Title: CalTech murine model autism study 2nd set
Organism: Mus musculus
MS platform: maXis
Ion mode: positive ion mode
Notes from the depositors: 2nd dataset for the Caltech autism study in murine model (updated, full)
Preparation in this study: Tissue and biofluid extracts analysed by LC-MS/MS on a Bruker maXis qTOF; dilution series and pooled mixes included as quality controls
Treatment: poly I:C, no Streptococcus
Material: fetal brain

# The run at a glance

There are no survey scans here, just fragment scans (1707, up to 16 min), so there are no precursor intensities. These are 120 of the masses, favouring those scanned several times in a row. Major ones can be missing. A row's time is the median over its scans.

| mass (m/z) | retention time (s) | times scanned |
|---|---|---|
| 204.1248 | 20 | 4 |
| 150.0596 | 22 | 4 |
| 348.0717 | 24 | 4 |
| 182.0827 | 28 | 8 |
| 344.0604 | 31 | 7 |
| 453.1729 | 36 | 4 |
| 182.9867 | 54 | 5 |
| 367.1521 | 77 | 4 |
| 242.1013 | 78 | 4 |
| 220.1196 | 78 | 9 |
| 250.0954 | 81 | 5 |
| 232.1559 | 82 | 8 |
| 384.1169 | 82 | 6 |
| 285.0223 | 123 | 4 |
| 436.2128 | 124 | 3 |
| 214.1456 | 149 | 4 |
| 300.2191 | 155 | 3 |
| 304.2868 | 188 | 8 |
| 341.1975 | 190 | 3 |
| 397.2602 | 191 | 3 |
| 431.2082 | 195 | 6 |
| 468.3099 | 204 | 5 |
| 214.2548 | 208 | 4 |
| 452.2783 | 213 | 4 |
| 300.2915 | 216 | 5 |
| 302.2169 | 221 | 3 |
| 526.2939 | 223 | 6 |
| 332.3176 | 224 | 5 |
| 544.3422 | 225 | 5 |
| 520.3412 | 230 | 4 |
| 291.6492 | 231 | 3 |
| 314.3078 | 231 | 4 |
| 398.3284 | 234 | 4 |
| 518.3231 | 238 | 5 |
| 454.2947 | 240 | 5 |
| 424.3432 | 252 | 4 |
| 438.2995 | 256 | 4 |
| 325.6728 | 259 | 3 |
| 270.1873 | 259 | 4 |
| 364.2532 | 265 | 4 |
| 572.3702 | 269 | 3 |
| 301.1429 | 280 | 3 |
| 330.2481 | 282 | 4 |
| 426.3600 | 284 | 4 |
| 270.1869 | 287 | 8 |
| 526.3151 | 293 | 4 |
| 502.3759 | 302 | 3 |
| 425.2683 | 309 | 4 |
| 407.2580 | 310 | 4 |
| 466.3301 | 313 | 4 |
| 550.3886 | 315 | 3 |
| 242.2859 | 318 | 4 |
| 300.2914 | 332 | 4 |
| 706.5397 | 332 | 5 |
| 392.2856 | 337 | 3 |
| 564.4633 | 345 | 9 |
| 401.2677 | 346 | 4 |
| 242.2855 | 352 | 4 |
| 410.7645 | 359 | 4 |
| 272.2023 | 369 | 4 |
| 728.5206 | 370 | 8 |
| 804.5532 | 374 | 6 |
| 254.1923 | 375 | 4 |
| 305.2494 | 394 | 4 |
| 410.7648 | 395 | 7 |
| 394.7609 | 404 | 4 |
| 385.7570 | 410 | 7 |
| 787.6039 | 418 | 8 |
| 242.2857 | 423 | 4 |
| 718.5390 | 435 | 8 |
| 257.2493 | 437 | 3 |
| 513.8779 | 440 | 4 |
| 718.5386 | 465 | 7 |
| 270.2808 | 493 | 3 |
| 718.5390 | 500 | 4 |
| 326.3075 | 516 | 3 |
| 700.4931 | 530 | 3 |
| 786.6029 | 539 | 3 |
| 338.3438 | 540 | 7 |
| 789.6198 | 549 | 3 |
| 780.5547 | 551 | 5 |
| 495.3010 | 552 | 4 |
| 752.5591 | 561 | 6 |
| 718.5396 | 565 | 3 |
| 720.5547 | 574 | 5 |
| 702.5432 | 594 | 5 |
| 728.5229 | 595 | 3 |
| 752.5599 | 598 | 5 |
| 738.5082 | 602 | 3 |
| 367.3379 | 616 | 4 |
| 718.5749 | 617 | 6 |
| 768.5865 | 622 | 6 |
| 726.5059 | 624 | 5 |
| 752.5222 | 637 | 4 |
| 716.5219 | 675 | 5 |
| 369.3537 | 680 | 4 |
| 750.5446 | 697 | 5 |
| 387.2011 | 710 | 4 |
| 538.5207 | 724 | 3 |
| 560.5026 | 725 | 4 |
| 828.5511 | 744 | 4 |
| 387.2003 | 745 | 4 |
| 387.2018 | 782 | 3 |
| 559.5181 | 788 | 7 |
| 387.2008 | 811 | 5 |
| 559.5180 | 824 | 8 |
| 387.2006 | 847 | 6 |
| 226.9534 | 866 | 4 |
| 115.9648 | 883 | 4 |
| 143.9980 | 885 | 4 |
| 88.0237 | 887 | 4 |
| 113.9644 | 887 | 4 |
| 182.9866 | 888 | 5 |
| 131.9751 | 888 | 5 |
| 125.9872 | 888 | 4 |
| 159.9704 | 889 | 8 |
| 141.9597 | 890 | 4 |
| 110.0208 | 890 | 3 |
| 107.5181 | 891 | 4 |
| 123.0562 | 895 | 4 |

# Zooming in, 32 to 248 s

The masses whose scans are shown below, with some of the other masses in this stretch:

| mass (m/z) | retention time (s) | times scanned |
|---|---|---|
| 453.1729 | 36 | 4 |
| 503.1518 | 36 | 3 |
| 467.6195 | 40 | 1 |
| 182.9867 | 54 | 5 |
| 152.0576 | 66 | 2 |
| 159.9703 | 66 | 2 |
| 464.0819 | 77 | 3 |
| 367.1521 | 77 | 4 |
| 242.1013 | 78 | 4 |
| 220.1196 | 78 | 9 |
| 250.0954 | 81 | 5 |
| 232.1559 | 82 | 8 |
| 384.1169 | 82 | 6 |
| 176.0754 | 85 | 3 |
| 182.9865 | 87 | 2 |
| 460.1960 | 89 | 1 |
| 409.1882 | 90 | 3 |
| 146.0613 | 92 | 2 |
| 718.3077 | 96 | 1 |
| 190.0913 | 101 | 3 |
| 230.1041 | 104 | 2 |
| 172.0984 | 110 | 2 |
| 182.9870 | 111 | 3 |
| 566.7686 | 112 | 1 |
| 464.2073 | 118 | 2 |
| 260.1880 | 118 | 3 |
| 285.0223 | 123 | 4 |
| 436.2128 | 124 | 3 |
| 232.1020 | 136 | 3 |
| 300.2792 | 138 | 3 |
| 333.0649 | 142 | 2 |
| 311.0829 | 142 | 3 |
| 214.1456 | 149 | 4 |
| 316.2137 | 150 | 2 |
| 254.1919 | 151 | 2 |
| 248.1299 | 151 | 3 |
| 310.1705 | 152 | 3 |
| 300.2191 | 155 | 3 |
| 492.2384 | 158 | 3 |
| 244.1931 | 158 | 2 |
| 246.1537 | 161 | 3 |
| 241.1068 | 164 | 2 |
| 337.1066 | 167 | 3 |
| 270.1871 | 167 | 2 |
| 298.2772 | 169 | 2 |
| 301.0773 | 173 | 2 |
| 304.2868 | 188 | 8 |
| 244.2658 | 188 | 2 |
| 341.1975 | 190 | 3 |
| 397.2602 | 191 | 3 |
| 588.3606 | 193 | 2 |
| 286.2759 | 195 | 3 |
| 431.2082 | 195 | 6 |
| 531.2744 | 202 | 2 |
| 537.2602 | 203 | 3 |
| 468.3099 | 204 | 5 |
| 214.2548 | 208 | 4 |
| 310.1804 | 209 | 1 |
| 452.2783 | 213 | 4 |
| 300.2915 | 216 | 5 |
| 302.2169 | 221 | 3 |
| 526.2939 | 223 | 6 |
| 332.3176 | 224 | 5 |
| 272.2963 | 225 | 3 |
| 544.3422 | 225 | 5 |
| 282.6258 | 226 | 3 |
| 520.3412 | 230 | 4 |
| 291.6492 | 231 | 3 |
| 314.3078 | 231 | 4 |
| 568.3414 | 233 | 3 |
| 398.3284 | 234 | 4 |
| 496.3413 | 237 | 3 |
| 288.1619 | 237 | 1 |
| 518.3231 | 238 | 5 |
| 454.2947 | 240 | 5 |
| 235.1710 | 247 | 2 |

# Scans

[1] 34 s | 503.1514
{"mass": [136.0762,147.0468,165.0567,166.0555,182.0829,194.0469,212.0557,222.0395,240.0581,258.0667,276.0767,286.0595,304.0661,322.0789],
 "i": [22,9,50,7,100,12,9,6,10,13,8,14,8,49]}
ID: Tentative composition C20H27N2O13+. (p = 0.58).
Assigned peaks:
- 136.0762 C8H10NO+
- 165.0567 C9H9O3+
- 182.0829 C9H12NO3+
- 194.0469 C9H8NO4+
- 212.0557 C9H10NO5+
- 222.0395 C10H8NO5+
- 286.0595 C11H12NO8+
- 322.0789 C11H16NO10+
Structure candidates for C20H26N2O13 [M+H]+, most likely first:
- 13% O=C(O)CCC(NC(=O)C(O)C(O)C(O)C(O)C(=O)O)C(=O)NC(Cc1ccc(O)cc1)C(=O)O (in silico)
- 87% other

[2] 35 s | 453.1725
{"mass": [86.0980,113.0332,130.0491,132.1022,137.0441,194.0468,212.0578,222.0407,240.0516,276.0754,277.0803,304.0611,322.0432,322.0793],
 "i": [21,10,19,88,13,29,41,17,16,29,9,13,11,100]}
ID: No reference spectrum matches. Formula: undetermined. Small ions: 86.0980 C5H12N+.

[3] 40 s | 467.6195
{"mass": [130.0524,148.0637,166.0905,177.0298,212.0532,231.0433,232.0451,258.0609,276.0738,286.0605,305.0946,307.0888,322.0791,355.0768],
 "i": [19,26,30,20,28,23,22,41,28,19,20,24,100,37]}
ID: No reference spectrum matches. Formula: undetermined.

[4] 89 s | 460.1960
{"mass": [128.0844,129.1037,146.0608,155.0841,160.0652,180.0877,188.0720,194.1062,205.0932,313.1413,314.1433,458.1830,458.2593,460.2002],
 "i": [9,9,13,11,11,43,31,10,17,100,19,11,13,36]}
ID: [M+H]+ of C20H25N7O6; best candidate, uncertain: 5-methyltetrahydrofolic acid, CN1c2c(nc(N)[nH]c2=O)NCC1CNc1ccc(C(=O)NC(CCC(=O)O)C(=O)O)cc1. (p = 0.56).
Assigned peaks:
- 129.1037 C6H13N2O+
- 146.0608 C9H8NO+
- 188.0720 C11H10NO2+
- 460.2002 C20H26N7O6+ precursor
Structure candidates for C20H25N7O6 [M+H]+, most likely first:
- 56% 5-methyltetrahydrofolic acid, CN1c2c(nc(N)[nH]c2=O)NCC1CNc1ccc(C(=O)NC(CCC(=O)O)C(=O)O)cc1
- 9% Nc1nc2c(c(=O)[nH]1)NC(CCNc1ccc(C(=O)NC(CCC(=O)O)C(=O)O)cc1)CN2
- 35% other

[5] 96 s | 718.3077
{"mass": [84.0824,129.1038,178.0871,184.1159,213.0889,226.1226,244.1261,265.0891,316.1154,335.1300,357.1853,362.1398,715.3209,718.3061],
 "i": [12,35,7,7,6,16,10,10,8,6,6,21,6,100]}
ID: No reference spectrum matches. Formula: undetermined. Small ions: 84.0824 C5H10N+.

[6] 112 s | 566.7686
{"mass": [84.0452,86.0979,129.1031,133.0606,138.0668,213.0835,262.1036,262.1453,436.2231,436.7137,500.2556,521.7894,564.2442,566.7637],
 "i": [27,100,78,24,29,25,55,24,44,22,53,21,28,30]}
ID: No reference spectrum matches. Formula: undetermined. Small ions: 86.0979 C5H12N+, 84.0452 C4H6NO+.

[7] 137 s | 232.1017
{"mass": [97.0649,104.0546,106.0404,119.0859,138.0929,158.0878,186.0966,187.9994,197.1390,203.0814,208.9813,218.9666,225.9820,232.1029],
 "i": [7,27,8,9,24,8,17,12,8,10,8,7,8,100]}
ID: Tentative composition C10H18NO3S+. This scan alone may not settle the call.

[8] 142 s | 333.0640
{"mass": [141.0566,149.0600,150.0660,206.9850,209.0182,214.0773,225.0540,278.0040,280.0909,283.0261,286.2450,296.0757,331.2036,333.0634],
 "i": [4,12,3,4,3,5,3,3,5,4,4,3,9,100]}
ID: The ion is C12H14N4NaO4S+. Another ion of the same compound would help confirm this.

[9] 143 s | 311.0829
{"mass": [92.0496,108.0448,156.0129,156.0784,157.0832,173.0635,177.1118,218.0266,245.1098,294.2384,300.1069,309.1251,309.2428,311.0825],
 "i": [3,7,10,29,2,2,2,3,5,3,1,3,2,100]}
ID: [M+H]+ of C12H14N4O4S; probably Sulfadimethoxine, COc1cc(NS(=O)(=O)c2ccc(N)cc2)nc(OC)n1 or a near isomer. (p = 0.81).
Assigned peaks:
- 92.0496 C6H6N+
- 108.0448 C6H6NO+
- 156.0129 C6H6NO2S+
- 156.0784 C6H10N3O2+
- 173.0635 C8H13O2S+
- 311.0825 C12H15N4O4S+ precursor
Structure candidates for C12H14N4O4S [M+H]+, most likely first:
- 44% Sulfadimethoxine, COc1cc(NS(=O)(=O)c2ccc(N)cc2)nc(OC)n1
- 16% Sulfadoxine, COc1ncnc(NS(=O)(=O)c2ccc(N)cc2)c1OC
- 14% sulphamoprine, COc1cc(OC)nc(NS(=O)(=O)c2ccc(N)cc2)n1
- 26% other

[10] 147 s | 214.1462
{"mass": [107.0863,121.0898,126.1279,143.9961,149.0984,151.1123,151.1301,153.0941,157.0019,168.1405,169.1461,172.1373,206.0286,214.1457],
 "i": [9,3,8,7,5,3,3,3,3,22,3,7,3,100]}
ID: The ion is C11H20NO3+. This scan alone may not settle the call. (p = 0.97).
Assigned peaks:
- 107.0863 C8H11+
- 126.1279 C8H16N+ loss of C3H4O3
- 149.0984 C10H13O+
- 151.1123 C10H15O+ loss of CH5NO2
- 168.1405 C10H18NO+ loss of CH2O2
- 214.1457 C11H20NO3+ precursor

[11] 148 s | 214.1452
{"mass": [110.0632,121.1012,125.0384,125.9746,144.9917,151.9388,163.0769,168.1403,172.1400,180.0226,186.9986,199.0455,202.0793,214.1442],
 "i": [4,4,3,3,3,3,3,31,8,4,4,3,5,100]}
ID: Tentative composition C11H20NO3+.

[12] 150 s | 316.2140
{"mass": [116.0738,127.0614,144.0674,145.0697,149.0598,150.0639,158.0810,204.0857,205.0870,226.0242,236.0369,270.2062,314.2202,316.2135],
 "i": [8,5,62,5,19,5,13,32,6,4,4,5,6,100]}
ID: Tentative composition C16H30NO5+. (p = 0.55).
Assigned peaks:
- 144.0674 C6H10NO3+
- 149.0598 C9H9O2+
- 158.0810 C7H12NO3+
- 270.2062 C15H28NO3+ loss of CH2O2
- 316.2135 C16H30NO5+ precursor

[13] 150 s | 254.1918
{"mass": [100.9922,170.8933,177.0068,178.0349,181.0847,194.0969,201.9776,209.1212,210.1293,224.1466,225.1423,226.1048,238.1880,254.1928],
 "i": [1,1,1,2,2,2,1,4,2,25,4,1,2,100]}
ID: Tentative composition C18H24N+. (p = 0.57).
Assigned peaks:
- 210.1293 C15H16N+ loss of C3H8
- 224.1466 C16H18N+ loss of C2H6
- 254.1928 C18H24N+ precursor

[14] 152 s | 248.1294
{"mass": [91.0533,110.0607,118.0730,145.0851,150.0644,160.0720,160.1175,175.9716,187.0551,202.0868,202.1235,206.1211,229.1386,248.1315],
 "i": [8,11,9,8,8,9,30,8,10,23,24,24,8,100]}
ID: Likely formula C14H17NO3 ([M+H]+, ion C14H18NO3+).

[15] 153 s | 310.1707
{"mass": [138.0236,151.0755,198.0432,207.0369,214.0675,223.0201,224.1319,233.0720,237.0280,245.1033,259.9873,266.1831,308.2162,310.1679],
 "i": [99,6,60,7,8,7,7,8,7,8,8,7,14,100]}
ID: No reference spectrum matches. Candidate ion formulas, none certain: C13H28NO5S+ 0.08.

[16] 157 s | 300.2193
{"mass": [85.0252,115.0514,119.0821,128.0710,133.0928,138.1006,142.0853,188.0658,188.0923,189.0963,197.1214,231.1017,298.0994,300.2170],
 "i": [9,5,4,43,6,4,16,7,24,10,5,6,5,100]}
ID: Tentative composition C16H30NO4+. This scan alone may not settle the call.

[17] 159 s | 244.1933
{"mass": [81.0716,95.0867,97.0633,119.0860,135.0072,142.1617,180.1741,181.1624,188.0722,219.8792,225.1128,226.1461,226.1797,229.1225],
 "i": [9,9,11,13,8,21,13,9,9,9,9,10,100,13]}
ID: Tentative composition C13H26NO3+. (p = 0.65).
Assigned peaks:
- 81.0716 C6H9+
- 95.0867 C7H11+
- 119.0860 C9H11+
- 180.1741 C12H22N+ loss of CH2O2 + H2O
- 226.1797 C13H24NO2+ loss of H2O

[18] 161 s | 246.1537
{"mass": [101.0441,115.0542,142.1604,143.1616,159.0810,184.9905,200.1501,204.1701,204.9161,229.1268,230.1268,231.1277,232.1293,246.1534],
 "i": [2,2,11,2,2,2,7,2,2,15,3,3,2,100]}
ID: Tentative composition C12H24NO2S+. This scan alone may not settle the call.

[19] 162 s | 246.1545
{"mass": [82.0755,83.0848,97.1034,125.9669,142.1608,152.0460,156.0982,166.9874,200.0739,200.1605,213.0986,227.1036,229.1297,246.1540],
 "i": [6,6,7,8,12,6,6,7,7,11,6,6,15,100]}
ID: Tentative composition C12H24NO2S+. This scan alone may not settle the call.

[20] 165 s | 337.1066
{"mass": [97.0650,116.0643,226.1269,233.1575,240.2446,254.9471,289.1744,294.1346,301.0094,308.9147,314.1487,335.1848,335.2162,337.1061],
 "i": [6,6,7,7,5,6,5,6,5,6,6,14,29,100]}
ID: Tentative composition C18H18NaO5+. Another ion of the same compound would help confirm this.

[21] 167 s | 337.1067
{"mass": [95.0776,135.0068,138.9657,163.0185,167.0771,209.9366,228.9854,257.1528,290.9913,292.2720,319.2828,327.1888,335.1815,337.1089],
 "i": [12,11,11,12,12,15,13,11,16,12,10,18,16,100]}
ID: Tentative composition C18H18NaO5+. Another ion of the same compound would help confirm this.

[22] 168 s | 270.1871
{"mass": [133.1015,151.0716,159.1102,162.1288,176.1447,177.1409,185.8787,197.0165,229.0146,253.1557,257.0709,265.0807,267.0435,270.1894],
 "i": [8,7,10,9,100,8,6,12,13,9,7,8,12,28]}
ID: Likely formula C18H23NO ([M+H]+, ion C18H24NO+). This scan alone may not settle the call. (p = 0.88).
Assigned peaks:
- 133.1015 C10H13+
- 162.1288 C11H16N+
- 176.1447 C12H18N+ loss of C6H6O
- 270.1894 C18H24NO+ precursor

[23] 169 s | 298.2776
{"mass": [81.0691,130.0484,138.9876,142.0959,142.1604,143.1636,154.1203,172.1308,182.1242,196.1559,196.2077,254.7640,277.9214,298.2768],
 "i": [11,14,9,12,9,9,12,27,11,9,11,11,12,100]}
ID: Tentative composition C18H36NO2+. This scan alone may not settle the call.

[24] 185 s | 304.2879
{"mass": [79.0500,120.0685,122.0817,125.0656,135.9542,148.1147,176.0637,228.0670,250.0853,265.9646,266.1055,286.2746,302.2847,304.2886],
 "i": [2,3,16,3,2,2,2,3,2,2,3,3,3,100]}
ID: Tentative composition C17H38NO3+. This scan alone may not settle the call.

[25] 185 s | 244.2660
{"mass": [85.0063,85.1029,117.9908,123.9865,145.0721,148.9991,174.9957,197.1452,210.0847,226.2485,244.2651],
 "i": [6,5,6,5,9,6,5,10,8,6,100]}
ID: Tentative composition C15H34NO+. This scan alone may not settle the call.

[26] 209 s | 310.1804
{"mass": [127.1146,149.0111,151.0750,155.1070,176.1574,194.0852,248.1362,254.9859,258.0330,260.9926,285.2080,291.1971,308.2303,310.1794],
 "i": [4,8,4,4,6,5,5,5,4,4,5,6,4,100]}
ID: Tentative composition C18H25NNaO2+. Another ion of the same compound would help confirm this.

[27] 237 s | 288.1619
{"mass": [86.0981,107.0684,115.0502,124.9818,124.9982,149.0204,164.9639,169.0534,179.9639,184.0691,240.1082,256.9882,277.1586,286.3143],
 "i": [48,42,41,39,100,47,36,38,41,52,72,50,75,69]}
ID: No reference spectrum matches. Formula: undetermined. Small ions: 86.0981 C5H12N+.

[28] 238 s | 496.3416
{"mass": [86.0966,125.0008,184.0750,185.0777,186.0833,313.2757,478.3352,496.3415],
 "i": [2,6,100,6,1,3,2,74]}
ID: The ion is C24H51NO7P+. (p = 0.99). Class: Glycerophospholipids.
Assigned peaks:
- 125.0008 C2H6O4P+
- 184.0750 C5H15NO4P+
- 496.3415 C24H51NO7P+ precursor

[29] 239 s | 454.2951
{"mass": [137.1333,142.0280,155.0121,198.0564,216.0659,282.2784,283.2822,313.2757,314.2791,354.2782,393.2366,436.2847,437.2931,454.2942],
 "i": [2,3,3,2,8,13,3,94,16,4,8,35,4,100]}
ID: Level 3: LPE 16:0 | C21H44NO7P | [M+H]+.
Assigned peaks:
- 282.2784 C18H36NO+
- 313.2757 C19H37O3+
- 354.2782 C17H41NO4P+
- 436.2847 C21H43NO6P+ loss of H2O
- 454.2942 C21H45NO7P+ precursor

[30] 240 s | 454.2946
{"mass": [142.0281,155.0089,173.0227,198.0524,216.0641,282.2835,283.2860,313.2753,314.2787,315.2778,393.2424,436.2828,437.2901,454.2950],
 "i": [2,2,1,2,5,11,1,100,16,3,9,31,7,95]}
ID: Fragments are those of a lysophosphatidylethanolamine. Mass fits LPE 16:0, C21H44NO7P, as [M+H]+.
Assigned peaks:
- 216.0641 C5H15NO6P+
- 282.2835 C18H36NO+
- 313.2753 C19H37O3+
- 393.2424 C19H38O6P+ loss of C2H7NO
- 436.2828 C21H43NO6P+ loss of H2O
- 454.2950 C21H45NO7P+ precursor

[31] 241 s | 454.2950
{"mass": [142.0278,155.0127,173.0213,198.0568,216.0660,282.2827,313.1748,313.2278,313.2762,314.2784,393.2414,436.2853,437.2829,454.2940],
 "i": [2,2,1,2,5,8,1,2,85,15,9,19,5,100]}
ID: Fragments are those of a lysophosphatidylethanolamine. Mass fits LPE 16:0, C21H44NO7P, as [M+H]+.
Assigned peaks:
- 282.2827 C18H36NO+
- 313.2762 C19H37O3+
- 393.2414 C19H38O6P+ loss of C2H7NO
- 436.2853 C21H43NO6P+ loss of H2O
- 454.2940 C21H45NO7P+ precursor

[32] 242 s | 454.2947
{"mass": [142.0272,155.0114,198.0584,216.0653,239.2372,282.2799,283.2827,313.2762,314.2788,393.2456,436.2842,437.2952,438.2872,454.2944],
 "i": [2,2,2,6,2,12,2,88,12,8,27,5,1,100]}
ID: Level 3: LPE 16:0 | C21H44NO7P | [M+H]+.
Assigned peaks:
- 282.2799 C18H36NO+
- 313.2762 C19H37O3+
- 393.2456 C19H38O6P+ loss of C2H7NO
- 436.2842 C21H43NO6P+ loss of H2O
- 454.2944 C21H45NO7P+ precursor

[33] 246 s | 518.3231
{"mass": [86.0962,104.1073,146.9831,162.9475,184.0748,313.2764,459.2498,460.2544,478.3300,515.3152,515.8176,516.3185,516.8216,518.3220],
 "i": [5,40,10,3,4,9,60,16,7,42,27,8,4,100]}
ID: Likely the lipid LPC 16:0 (C24H50NO7P, [M+Na]+). (p = 0.89).
Assigned peaks:
- 86.0962 C5H12N+
- 104.1073 C5H14NO+
- 146.9831 C2H5NaO4P+
- 313.2764 C19H37O3+
- 459.2498 C21H41NaO7P+ loss of C3H9N
- 518.3220 C24H50NNaO7P+ precursor

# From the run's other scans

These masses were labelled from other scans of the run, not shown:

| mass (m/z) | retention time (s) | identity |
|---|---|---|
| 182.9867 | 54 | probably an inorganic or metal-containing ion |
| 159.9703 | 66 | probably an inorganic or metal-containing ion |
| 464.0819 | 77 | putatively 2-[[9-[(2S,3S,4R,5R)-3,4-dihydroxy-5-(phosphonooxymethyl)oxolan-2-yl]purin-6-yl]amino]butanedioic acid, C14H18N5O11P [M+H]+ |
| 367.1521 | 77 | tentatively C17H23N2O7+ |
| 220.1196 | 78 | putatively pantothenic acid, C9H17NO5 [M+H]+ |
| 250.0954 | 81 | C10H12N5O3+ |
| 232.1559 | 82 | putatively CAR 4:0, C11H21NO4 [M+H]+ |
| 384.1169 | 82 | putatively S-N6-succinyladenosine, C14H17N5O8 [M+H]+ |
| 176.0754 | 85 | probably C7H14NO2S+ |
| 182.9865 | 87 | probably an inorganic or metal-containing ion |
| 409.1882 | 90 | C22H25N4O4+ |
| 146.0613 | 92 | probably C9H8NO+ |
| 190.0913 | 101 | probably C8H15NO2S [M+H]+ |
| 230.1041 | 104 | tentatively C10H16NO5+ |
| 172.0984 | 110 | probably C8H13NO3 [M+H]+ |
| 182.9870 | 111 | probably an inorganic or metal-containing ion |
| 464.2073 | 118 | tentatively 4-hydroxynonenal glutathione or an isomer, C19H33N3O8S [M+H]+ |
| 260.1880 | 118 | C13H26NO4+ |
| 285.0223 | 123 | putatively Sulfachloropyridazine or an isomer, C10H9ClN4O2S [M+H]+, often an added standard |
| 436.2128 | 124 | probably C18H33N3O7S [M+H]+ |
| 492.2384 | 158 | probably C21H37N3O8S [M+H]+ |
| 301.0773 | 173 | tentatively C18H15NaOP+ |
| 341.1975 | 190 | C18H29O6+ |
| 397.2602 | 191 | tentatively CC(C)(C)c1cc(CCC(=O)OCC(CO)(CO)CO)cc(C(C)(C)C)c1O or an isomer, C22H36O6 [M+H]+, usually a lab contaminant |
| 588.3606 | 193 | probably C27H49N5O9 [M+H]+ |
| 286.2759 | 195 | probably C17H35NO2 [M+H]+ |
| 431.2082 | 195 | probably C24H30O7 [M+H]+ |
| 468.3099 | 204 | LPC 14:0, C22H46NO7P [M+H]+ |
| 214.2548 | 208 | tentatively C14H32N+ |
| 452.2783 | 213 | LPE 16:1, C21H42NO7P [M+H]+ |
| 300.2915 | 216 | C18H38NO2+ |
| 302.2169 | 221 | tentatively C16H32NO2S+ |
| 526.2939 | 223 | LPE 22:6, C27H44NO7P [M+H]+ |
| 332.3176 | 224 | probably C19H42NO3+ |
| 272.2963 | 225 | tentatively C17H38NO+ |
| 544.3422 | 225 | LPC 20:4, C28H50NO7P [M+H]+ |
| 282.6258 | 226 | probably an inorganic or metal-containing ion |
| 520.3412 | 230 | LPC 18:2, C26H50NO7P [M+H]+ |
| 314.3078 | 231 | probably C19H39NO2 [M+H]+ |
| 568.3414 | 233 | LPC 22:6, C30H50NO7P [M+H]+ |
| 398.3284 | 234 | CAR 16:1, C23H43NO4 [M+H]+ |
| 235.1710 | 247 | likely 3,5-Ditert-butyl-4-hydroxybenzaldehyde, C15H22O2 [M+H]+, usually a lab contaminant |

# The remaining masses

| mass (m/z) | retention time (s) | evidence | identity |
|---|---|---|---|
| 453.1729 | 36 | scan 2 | unassigned |
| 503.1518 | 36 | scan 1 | tentatively C20H27N2O13+ |
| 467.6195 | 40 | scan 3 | unassigned |
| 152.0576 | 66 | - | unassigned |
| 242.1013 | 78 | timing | probably [M+Na]+ of the molecule that gives 220.1196 (putatively pantothenic acid) |
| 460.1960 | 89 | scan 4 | tentatively 5-methyltetrahydrofolic acid, C20H25N7O6 [M+H]+ |
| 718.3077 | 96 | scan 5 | unassigned |
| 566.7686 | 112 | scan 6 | unassigned |
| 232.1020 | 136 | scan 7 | tentatively C10H18NO3S+ |
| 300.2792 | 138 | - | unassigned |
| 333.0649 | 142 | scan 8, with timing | probably [M+Na]+ of the molecule that gives 311.0829 (likely Sulfadimethoxine or an isomer), often an added standard |
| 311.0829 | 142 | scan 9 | likely Sulfadimethoxine or an isomer, C12H14N4O4S [M+H]+, often an added standard |
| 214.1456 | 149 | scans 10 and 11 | probably C11H20NO3+ |
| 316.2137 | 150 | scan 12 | tentatively C16H30NO5+ |
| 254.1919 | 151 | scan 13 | tentatively C18H24N+ |
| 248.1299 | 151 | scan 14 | probably C14H17NO3 [M+H]+ |
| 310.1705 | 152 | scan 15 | unassigned |
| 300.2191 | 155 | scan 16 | tentatively C16H30NO4+ |
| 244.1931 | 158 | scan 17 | tentatively C13H26NO3+ |
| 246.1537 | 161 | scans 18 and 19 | tentatively C12H24NO2S+ |
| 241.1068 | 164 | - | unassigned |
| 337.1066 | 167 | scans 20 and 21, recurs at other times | tentatively C18H18NaO5+ (perhaps background, or a peak's tail) |
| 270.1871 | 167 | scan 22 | probably C18H23NO [M+H]+ |
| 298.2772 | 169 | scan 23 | tentatively C18H36NO2+ |
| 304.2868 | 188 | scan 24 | tentatively C17H38NO3+ |
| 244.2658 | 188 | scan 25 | tentatively C15H34NO+ |
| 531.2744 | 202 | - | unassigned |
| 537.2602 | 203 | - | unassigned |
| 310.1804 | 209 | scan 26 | tentatively C18H25NNaO2+ |
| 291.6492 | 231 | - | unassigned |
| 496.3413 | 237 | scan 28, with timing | probably [M+H]+ of the molecule that gives 518.3231 (likely LPC 16:0) |
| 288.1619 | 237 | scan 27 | unassigned |
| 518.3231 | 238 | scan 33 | likely LPC 16:0, C24H50NO7P [M+Na]+ |
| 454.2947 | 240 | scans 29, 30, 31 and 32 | LPE 16:0, C21H44NO7P [M+H]+ |

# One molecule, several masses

- At 78 s, 2 masses probably come from one molecule, putatively pantothenic acid (C9H17NO5): 220.1196 [M+H]+ and 242.1013 [M+Na]+.
- At 142 s, 2 masses probably come from one molecule, likely Sulfadimethoxine or an isomer (C12H14N4O4S), often an added standard: 311.0829 [M+H]+ and 333.0649 [M+Na]+.
- At 238 s, 2 masses probably come from one molecule, likely LPC 16:0 (C24H50NO7P): 518.3231 [M+Na]+ and 496.3413 [M+H]+.